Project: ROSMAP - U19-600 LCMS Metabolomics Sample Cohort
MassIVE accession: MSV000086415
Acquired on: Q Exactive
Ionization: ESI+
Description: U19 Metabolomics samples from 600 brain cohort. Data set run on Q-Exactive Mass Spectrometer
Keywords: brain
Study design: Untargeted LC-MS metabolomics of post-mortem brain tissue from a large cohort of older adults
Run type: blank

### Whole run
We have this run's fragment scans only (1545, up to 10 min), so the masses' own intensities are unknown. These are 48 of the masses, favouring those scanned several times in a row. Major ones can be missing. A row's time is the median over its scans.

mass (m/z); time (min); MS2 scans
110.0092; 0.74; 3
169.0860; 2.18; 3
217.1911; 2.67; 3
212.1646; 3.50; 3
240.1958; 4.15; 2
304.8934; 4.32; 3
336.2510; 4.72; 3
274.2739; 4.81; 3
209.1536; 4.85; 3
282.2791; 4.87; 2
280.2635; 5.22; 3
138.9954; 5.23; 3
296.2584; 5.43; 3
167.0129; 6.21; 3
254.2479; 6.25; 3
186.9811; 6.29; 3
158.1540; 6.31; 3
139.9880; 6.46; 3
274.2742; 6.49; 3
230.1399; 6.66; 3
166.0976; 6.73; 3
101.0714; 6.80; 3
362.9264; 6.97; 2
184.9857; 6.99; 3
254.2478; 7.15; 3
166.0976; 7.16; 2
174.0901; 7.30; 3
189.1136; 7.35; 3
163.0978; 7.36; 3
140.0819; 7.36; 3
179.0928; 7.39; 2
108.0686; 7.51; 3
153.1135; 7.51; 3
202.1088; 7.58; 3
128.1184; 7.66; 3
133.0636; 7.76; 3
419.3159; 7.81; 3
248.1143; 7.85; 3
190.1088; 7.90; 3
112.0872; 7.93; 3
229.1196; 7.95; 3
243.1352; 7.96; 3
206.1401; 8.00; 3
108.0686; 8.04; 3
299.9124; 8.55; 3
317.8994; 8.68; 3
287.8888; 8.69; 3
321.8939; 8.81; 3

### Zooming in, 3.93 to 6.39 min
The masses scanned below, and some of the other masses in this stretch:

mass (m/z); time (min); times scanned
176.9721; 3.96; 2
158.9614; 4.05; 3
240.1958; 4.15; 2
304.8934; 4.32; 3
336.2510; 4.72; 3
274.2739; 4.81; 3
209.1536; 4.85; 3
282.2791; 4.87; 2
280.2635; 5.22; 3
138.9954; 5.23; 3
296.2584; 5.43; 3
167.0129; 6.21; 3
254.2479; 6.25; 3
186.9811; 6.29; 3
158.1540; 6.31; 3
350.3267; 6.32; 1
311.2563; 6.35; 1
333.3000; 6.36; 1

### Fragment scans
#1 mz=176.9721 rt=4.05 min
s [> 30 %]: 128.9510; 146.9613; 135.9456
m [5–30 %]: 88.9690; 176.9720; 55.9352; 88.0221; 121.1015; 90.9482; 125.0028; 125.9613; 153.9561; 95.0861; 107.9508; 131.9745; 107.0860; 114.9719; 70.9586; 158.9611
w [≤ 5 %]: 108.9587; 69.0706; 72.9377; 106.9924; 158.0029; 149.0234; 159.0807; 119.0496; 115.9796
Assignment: Likely inorganic or metal-containing ion. Confidence 0.80.

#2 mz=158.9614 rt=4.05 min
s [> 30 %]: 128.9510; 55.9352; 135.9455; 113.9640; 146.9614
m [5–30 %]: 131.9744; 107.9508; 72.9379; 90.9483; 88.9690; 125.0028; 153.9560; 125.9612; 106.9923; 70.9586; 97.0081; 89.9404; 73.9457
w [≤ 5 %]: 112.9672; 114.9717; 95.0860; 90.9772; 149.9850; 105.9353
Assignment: Likely salt cluster ion. Confidence 0.80.

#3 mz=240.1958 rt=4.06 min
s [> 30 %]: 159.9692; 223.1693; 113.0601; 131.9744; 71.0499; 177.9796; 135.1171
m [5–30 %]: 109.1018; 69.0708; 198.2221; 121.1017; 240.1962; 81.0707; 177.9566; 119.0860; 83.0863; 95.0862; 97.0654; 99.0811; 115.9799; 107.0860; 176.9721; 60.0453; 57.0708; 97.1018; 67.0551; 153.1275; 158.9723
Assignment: Best ion formula, uncertain: C14H26NO2+. Confidence 0.73.
Peaks:
57.0708: C4H9+ loss of C10H17NO2
67.0551: C5H7+ loss of C9H19NO2
69.0708: C5H9+ loss of C9H17NO2
71.0499: C4H7O+ loss of C10H19NO
81.0707: C6H9+ loss of C8H17NO2
83.0863: C6H11+ loss of C8H15NO2
95.0862: C7H11+ loss of C7H15NO2
97.0654: C6H9O+ loss of C8H17NO
97.1018: C7H13+ loss of C7H13NO2
99.0811: C6H11O+ loss of C8H15NO
107.0860: C8H11+ loss of C6H15NO2
109.1018: C8H13+ loss of C6H13NO2
113.0601: C6H9O2+ loss of C8H17N
119.0860: C9H11+
121.1017: C9H13+ loss of C5H13NO2
135.1171: C10H15+ loss of C4H11NO2
153.1275: C10H17O+ loss of C4H9NO
223.1693: C14H23O2+ loss of NH3
240.1962: C14H26NO2+ (precursor)

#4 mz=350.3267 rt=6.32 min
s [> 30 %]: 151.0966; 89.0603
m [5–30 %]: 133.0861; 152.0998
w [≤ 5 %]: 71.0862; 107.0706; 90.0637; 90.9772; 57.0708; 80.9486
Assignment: [M+NH4]+ of C19H40O4; a weak lead is 2-[2-(2-tridecoxyethoxy)ethoxy]ethanol, CCCCCCCCCCCCCOCCOCCOCCO or something close to it. Confidence 0.50. Likely class: Organooxygen compounds.
Peaks:
71.0862: C5H11+
107.0706: C4H11O3+
151.0966: C6H15O4+ loss of C13H29N

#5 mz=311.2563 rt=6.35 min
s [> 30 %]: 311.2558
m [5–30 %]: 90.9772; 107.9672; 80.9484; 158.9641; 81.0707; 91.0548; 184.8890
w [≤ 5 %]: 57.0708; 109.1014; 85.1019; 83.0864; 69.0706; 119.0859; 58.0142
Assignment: Best ion formula, uncertain: C17H36NaO3+. This ion alone may not settle the call.

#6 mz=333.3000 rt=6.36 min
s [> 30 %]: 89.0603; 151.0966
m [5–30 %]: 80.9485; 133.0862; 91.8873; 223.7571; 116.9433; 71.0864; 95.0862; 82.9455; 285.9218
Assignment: Comes out with scan 4, and together they fit one molecule, C19H40O4, as [M+NH4]+ there and [M+H]+ here. [M+H]+ of C19H40O4; a weak lead is 2-[2-(2-tridecoxyethoxy)ethoxy]ethanol, CCCCCCCCCCCCCOCCOCCOCCO or something close to it. Confidence 0.68. Likely class: Organooxygen compounds.
Peaks:
71.0864: C5H11+
95.0862: C7H11+
151.0966: C6H15O4+ loss of C13H26

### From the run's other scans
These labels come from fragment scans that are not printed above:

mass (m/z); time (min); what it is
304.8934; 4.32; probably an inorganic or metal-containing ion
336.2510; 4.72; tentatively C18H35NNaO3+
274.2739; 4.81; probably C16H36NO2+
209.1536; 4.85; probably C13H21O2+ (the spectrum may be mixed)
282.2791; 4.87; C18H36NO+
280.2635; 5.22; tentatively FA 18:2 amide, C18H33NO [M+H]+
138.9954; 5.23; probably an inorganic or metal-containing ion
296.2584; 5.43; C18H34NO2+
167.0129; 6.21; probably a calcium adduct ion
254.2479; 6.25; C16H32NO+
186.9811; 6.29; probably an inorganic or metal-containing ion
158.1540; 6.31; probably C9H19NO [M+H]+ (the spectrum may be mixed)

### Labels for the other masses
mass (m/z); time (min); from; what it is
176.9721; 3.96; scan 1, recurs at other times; probably an inorganic or metal-containing ion (perhaps background, or a peak's tail)
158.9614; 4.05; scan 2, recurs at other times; probably a salt cluster ion (perhaps background, or a peak's tail)
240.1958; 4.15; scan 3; tentatively C14H26NO2+
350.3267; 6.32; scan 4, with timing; probably [M+NH4]+ of the molecule that gives 333.3000 (tentatively 2-[2-(2-tridecoxyethoxy)ethoxy]ethanol or an isomer), usually a lab contaminant
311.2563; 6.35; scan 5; tentatively C17H36NaO3+
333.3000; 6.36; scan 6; tentatively 2-[2-(2-tridecoxyethoxy)ethoxy]ethanol or an isomer, C19H40O4 [M+H]+, usually a lab contaminant

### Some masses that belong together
- At 6.36 min, 2 masses probably come from one molecule, tentatively 2-[2-(2-tridecoxyethoxy)ethoxy]ethanol or an isomer (C19H40O4), usually a lab contaminant: 333.3000 [M+H]+ and 350.3267 [M+NH4]+.